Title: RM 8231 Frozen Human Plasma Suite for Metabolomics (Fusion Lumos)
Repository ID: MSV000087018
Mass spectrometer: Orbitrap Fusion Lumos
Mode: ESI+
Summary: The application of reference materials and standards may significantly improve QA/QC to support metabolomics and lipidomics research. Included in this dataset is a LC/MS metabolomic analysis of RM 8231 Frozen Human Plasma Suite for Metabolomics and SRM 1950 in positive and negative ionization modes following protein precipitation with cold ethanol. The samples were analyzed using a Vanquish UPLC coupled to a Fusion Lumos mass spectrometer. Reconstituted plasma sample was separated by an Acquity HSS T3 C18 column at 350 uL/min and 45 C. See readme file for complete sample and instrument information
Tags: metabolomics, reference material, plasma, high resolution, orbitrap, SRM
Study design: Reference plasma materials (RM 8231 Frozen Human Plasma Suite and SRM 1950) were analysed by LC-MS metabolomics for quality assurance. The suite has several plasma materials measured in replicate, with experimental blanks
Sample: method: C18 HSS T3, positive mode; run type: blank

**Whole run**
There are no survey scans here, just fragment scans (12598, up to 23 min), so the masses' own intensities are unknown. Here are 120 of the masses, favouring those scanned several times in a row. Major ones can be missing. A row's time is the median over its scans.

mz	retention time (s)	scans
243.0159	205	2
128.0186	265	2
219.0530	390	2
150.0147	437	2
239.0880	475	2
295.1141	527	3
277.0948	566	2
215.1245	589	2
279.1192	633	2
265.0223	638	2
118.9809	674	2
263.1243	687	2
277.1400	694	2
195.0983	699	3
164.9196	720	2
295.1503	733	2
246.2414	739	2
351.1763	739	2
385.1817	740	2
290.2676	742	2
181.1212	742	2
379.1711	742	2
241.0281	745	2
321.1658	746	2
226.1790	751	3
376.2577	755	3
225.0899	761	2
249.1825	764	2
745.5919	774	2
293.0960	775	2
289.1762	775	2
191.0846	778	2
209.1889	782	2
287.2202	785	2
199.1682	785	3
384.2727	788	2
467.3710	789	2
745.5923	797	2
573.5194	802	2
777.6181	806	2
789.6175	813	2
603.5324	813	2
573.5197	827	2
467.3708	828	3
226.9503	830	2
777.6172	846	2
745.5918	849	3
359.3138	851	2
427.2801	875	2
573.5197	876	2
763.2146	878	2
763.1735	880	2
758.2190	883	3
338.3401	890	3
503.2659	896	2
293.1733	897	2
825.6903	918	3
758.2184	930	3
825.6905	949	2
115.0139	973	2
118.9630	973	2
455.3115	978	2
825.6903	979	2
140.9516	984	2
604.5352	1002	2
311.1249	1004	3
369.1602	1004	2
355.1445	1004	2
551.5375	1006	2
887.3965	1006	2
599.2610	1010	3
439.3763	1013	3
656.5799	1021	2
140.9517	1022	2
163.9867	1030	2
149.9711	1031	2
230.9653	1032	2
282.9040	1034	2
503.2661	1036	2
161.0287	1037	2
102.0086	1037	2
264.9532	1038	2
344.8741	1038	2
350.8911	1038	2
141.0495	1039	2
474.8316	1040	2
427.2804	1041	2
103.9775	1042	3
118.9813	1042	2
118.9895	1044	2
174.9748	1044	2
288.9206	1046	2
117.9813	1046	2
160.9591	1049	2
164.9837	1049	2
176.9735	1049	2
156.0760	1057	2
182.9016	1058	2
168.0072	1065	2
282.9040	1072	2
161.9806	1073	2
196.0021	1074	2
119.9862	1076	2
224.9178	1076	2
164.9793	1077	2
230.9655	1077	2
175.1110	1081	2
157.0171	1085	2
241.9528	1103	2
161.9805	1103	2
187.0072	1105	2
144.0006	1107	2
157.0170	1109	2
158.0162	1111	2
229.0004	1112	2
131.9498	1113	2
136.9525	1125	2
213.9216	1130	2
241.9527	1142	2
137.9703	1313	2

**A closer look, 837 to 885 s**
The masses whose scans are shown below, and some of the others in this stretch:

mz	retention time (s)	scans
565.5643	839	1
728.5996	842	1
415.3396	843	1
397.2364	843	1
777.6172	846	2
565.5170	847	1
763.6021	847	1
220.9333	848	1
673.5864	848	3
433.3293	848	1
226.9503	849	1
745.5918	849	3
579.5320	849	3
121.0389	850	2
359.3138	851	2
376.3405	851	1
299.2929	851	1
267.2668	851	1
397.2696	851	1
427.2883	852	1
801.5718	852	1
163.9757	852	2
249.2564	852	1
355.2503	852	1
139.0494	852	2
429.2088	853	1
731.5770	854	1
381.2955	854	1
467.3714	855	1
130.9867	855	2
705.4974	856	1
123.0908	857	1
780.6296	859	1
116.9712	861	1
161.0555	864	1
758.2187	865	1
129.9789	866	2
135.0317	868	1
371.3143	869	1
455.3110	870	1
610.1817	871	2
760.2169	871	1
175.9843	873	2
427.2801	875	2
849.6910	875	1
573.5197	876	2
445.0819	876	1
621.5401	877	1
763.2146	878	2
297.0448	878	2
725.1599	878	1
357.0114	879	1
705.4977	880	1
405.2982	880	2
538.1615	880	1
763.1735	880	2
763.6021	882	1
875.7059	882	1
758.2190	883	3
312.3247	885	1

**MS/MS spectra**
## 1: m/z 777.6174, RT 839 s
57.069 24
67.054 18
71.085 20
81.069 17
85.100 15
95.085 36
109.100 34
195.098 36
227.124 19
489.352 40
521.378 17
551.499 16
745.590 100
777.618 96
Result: Precursor loses CH4O to 745.590. Small ions: 109.100 C8H13+, 95.085 C7H11+, 85.100 C6H13+, 81.069 C6H9+, 71.085 C5H11+, 67.054 C5H7+, 57.069 C4H9+. No formula scored well. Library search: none.

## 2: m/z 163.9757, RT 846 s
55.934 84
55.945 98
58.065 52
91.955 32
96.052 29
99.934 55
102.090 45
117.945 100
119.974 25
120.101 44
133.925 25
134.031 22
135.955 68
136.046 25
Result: Likely inorganic or metal-containing ion.

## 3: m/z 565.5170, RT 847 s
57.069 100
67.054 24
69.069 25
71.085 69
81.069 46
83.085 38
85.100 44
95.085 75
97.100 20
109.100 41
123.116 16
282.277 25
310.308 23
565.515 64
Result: Tentative composition C36H69O4+.
Assigned peaks:
57.069 C4H9+
67.054 C5H7+
69.069 C5H9+
71.085 C5H11+
81.069 C6H9+
83.085 C6H11+
85.100 C6H13+
95.085 C7H11+
97.100 C7H13+
109.100 C8H13+
123.116 C9H15+
565.515 C36H69O4+ (precursor)

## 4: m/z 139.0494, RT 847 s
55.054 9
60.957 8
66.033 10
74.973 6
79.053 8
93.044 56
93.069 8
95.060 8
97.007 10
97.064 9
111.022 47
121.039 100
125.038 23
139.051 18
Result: Ion C6H7N2O2+, likely [M+H]+ of C6H6N2O2; structure open.
Ranked candidates for C6H6N2O2 [M+H]+:
0.19 Urocanic acid, O=C(O)C=Cc1cnc[nH]1
0.11 1H-1,4-diazepine-6-carboxylic acid, O=C(O)C1=CNC=CN=C1
0.05 2-(1H-pyrimidin-6-ylidene)acetic acid, O=C(O)C=C1C=CN=CN1
0.65 something else
Assigned peaks:
55.054 C4H7+ loss of C2N2O2
66.033 C4H4N+ loss of C2H3NO2
93.044 C5H5N2+ loss of CH2O2
95.060 C5H7N2+ loss of CO2
121.039 C6H5N2O+ loss of H2O
139.051 C6H7N2O2+ (precursor)

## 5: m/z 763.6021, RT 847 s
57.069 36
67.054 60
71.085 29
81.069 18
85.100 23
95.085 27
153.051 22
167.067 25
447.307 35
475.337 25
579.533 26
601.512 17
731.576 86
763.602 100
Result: Tentative composition C44H84NaO8+. Another ion of the same compound would help confirm this.
Assigned peaks:
57.069 C4H9+
67.054 C5H7+
71.085 C5H11+
81.069 C6H9+
85.100 C6H13+
95.085 C7H11+
153.051 C6H10NaO3+
167.067 C7H12NaO3+
447.307 C25H44NaO5+
475.337 C27H48NaO5+
579.533 C37H71O4+
601.512 C37H70NaO4+
731.576 C43H80NaO7+ loss of CH4O
763.602 C44H84NaO8+ (precursor)

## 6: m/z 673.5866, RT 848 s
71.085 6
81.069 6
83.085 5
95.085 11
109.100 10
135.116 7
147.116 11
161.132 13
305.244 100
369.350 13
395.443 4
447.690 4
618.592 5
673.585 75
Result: Ion C45H78NaO2+, likely [M+Na]+ of C45H78O2; structure open. Likely class: Steroids and steroid derivatives.
Assigned peaks:
71.085 C5H11+
81.069 C6H9+
83.085 C6H11+
95.085 C7H11+
109.100 C8H13+
135.116 C10H15+
147.116 C11H15+
161.132 C12H17+
369.350 C27H45+
673.585 C45H78NaO2+ (precursor)

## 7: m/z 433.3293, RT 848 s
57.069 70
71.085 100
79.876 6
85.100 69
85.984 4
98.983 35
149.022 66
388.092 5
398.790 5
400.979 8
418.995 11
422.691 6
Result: Ion C27H45O4+, likely [M+H]+ of C27H44O4; structure open. Likely class: Benzene and substituted derivatives.
Ranked candidates for C27H44O4 [M+H]+:
0.14 CC(C)CCCCCCCOC(=O)c1ccccc1C(=O)OCCCCCCC(C)C
0.09 2-O-decyl 1-O-nonyl benzene-1,2-dicarboxylate, CCCCCCCCCCOC(=O)c1ccccc1C(=O)OCCCCCCCCC
0.77 something else
Assigned peaks:
57.069 C4H9+
71.085 C5H11+
85.100 C6H13+
149.022 C8H5O3+

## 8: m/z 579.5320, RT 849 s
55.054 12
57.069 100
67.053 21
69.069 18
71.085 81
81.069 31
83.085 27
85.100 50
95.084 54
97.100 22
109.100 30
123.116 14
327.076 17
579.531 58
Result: The ion is C37H71O4+. Likely class: Glycerolipids.
Assigned peaks:
55.054 C4H7+
57.069 C4H9+
67.053 C5H7+
69.069 C5H9+
71.085 C5H11+
81.069 C6H9+
83.085 C6H11+
85.100 C6H13+
95.084 C7H11+
97.100 C7H13+
109.100 C8H13+
123.116 C9H15+
579.531 C37H71O4+ (precursor)

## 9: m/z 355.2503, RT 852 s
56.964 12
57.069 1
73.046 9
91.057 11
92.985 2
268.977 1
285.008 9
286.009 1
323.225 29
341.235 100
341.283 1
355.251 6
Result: Candidate ion formulas, none certain: C18H35N4OS+, score 0.25. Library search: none.

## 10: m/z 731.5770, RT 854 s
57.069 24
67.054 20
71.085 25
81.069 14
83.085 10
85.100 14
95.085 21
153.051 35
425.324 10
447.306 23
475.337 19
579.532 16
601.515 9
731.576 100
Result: Small ions: 95.085 C7H11+, 85.100 C6H13+, 83.085 C6H11+, 81.069 C6H9+, 71.085 C5H11+, 67.054 C5H7+, 57.069 C4H9+. No formula scored well. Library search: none.

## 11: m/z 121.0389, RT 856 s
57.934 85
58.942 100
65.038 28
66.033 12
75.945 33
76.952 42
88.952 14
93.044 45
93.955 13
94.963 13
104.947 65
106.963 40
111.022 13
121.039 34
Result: The ion is C6H5N2O+. Another ion of the same compound would help confirm this. Much of the strong signal is not assigned to this ion.

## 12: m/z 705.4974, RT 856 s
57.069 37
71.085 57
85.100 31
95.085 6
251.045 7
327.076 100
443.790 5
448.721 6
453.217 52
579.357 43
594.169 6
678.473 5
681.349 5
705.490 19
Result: Tentative composition C45H70O4P+.
Ranked candidates for C45H69O4P [M+H]+:
0.09 tris(2-nonylphenyl) phosphate, CCCCCCCCCc1ccccc1OP(=O)(Oc1ccccc1CCCCCCCCC)Oc1ccccc1CCCCCCCCC
0.07 tris[2-(7-methyloctyl)phenyl] phosphate, CC(C)CCCCCCc1ccccc1OP(=O)(Oc1ccccc1CCCCCCC(C)C)Oc1ccccc1CCCCCCC(C)C
0.07 tris(4-nonylphenyl) phosphate, CCCCCCCCCc1ccc(OP(=O)(Oc2ccc(CCCCCCCCC)cc2)Oc2ccc(CCCCCCCCC)cc2)cc1
0.04 CCCCCCC(C)(C)c1ccc(OP(=O)(Oc2ccc(C(C)(C)CCCCCC)cc2)Oc2ccc(C(C)(C)CCCCCC)cc2)cc1 (in silico)
0.73 something else
Assigned peaks:
57.069 C4H9+
71.085 C5H11+
85.100 C6H13+
95.085 C7H11+
251.045 C12H12O4P+
453.217 C27H34O4P+
579.357 C36H52O4P+
705.490 C45H70O4P+ (precursor)

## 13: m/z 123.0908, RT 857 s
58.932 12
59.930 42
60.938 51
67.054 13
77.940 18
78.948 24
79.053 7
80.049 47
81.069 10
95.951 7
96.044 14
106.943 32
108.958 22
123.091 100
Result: Tentative composition C7H11N2+. This spectrum alone may not be enough to confirm it.

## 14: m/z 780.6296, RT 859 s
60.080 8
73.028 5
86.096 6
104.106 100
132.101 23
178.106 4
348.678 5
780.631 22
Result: Ion C46H86NO8+, likely [M]+ of C46H86NO8; structure open.
Assigned peaks:
60.080 C3H10N+
73.028 C3H5O2+
86.096 C5H12N+
104.106 C5H14NO+
132.101 C6H14NO2+
178.106 C7H16NO4+
780.631 C46H86NO8+ (precursor)

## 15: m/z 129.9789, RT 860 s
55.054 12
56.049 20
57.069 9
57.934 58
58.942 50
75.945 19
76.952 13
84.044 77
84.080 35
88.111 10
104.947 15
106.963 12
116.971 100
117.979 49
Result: Likely nickel adduct ion: NiC3H6NO+.

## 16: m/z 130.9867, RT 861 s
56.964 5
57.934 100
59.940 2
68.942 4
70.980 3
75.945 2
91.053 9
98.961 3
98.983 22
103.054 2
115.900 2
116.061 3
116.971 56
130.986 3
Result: Likely inorganic or metal-containing ion.

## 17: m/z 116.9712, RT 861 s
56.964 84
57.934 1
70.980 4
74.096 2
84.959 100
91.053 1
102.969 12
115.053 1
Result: Likely inorganic or metal-containing ion.

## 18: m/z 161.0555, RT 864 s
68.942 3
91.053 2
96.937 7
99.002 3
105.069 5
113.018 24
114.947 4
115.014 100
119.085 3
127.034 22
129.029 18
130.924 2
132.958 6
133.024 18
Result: Precursor loses C2H4 to 133.024, CH4O to 129.029, C2H6O to 115.014. Candidate ion formulas, none certain: C5H9N2O4+, score 0.31. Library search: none.

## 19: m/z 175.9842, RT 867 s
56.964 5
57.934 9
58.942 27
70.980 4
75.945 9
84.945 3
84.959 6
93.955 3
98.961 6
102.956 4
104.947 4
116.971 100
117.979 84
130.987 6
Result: Likely inorganic or metal-containing ion.

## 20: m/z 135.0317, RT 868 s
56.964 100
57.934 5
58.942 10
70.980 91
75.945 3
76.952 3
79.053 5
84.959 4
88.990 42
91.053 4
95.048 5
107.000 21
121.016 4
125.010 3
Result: Precursor loses C2H4 to 107.000, C2H6O to 88.990. No formula scored well. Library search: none.

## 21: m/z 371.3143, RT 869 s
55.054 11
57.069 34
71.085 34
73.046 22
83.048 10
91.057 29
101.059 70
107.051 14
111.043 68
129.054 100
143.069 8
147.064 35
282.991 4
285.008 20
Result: [M+H]+ of C22H42O4. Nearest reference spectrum Di(2-ethylhexyl) adipate, C(CCC(=O)OCC(CC)CCCC)CC(=O)OCC(CC)CCCC; the fit is partial, so an isomer is as likely. Class: Fatty Acyls.
Assigned peaks:
55.054 C4H7+
57.069 C4H9+
71.085 C5H11+
83.048 C5H7O+
101.059 C5H9O2+
111.043 C6H7O2+
129.054 C6H9O3+
147.064 C6H11O4+

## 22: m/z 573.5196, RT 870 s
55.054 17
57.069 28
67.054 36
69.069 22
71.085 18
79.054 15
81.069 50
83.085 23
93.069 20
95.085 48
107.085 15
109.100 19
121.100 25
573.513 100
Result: Candidate ion formulas, none certain: C38H69O3+, score 0.53. Top candidate: [M+H]+ of C38H68O3. Assuming C38H69O3+: peaks explained: 121.100 C9H13+, 109.100 C8H13+, 107.085 C8H11+, 95.085 C7H11+, 93.069 C7H9+, 83.085 C6H11+, 81.069 C6H9+, 79.054 C6H7+, 71.085 C5H11+, 69.069 C5H9+, 67.054 C5H7+, 57.069 C4H9+, 55.054 C4H7+. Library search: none.

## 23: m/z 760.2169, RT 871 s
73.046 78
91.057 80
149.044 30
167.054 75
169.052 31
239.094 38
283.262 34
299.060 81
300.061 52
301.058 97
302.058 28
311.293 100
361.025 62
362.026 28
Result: Likely siloxane background ion.

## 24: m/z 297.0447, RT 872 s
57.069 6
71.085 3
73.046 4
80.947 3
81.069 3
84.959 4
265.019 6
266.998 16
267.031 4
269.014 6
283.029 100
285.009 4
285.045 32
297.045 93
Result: Candidate ion formulas, none certain: C13H14ClN2O2S+, score 0.61; C10H17O6S2+, score 0.26. Top candidate: [M+H]+ of C13H13ClN2O2S. Assuming C13H14ClN2O2S+: peaks explained: 283.029 C12H12ClN2O2S+, 269.014 C11H10ClN2O2S+, 266.998 C11H8ClN2O2S+, 265.019 C12H10ClN2OS+, 57.069 C4H9+. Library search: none.

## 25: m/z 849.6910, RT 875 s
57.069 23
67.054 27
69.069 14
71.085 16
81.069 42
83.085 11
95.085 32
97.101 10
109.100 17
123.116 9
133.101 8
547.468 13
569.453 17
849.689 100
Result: Tentative composition C53H94NaO6+.
Assigned peaks:
57.069 C4H9+
67.054 C5H7+
69.069 C5H9+
71.085 C5H11+
81.069 C6H9+
83.085 C6H11+
95.085 C7H11+
97.101 C7H13+
109.100 C8H13+
123.116 C9H15+
133.101 C10H13+
547.468 C35H63O4+
569.453 C37H61O4+
849.689 C53H94NaO6+ (precursor)

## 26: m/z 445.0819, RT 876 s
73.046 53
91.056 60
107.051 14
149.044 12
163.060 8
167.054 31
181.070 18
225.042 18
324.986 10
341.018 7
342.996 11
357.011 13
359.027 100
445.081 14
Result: Likely siloxane background ion.

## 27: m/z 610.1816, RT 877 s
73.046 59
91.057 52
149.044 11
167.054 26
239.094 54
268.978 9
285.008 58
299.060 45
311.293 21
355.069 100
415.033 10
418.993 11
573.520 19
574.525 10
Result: Likely siloxane background ion.

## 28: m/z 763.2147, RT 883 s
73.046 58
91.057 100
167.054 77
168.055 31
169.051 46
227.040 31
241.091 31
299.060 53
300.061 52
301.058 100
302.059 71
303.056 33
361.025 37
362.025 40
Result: No formula scored well. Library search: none.

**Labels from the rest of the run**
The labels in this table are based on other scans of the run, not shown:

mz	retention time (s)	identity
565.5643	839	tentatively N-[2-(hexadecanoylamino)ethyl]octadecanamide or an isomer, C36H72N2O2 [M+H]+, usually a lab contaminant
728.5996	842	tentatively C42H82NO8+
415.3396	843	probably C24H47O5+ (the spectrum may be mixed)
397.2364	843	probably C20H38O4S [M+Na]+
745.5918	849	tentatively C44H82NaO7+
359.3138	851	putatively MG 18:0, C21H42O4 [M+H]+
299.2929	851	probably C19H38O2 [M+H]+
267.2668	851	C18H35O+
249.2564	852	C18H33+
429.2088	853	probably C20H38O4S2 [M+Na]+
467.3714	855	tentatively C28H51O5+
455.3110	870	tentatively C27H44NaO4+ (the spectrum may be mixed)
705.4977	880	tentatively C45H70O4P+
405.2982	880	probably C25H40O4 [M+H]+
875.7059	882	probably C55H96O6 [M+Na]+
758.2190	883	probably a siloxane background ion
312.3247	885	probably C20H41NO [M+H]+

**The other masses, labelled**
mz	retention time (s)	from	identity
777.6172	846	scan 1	unknown
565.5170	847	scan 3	tentatively C36H69O4+
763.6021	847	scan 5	tentatively C44H84NaO8+
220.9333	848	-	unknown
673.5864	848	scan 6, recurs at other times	probably C45H78O2 [M+Na]+ (perhaps background, or a peak's tail)
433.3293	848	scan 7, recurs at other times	probably C27H44O4 [M+H]+ (perhaps background, or a peak's tail)
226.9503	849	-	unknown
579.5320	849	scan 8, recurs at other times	C37H71O4+ (perhaps background, or a peak's tail)
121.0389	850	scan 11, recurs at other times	probably C6H5N2O+ (the spectrum may be mixed) (perhaps background, or a peak's tail)
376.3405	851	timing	probably [M+NH4]+ of the molecule that gives 359.3138 (putatively MG 18:0)
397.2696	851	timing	probably [M+K]+ of the molecule that gives 359.3138 (putatively MG 18:0)
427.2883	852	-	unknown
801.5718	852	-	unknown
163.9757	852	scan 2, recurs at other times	probably an inorganic or metal-containing ion (perhaps background, or a peak's tail)
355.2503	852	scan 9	unknown
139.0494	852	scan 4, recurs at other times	probably C6H6N2O2 [M+H]+ (perhaps background, or a peak's tail)
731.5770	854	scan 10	unknown
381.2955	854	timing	probably [M+Na]+ of the molecule that gives 359.3138 (putatively MG 18:0)
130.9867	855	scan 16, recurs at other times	probably an inorganic or metal-containing ion (perhaps background, or a peak's tail)
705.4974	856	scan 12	tentatively C45H70O4P+
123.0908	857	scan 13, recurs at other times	tentatively C7H11N2+ (perhaps background, or a peak's tail)
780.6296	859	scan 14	probably C46H86NO8 [M]+
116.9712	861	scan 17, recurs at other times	probably an inorganic or metal-containing ion (perhaps background, or a peak's tail)
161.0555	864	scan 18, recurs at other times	unknown (perhaps background, or a peak's tail)
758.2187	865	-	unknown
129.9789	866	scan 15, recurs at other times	probably a nickel adduct ion (perhaps background, or a peak's tail)
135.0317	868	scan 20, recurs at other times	unknown (perhaps background, or a peak's tail)
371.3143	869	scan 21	tentatively Di(2-ethylhexyl) adipate or an isomer, C22H42O4 [M+H]+, usually a lab contaminant
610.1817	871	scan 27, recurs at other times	probably a siloxane background ion (perhaps background, or a peak's tail)
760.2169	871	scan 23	probably a siloxane background ion
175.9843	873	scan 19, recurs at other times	probably an inorganic or metal-containing ion (perhaps background, or a peak's tail)
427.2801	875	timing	probably [M+Na]+ of the molecule that gives 405.2982 (C25H40O4)
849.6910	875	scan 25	tentatively C53H94NaO6+
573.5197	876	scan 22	unknown
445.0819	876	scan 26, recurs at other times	probably a siloxane background ion (perhaps background, or a peak's tail)
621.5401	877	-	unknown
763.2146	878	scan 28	unknown
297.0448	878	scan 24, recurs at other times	unknown (perhaps background, or a peak's tail)
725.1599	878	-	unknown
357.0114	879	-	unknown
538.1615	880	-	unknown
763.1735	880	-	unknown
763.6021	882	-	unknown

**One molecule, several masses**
- At 851 s, 4 masses probably come from one molecule, putatively MG 18:0 (C21H42O4): 359.3138 [M+H]+, 381.2955 [M+Na]+, 376.3405 [M+NH4]+ and 397.2696 [M+K]+.
- At 880 s, 2 masses probably come from one molecule, C25H40O4: 405.2982 [M+H]+ and 427.2801 [M+Na]+.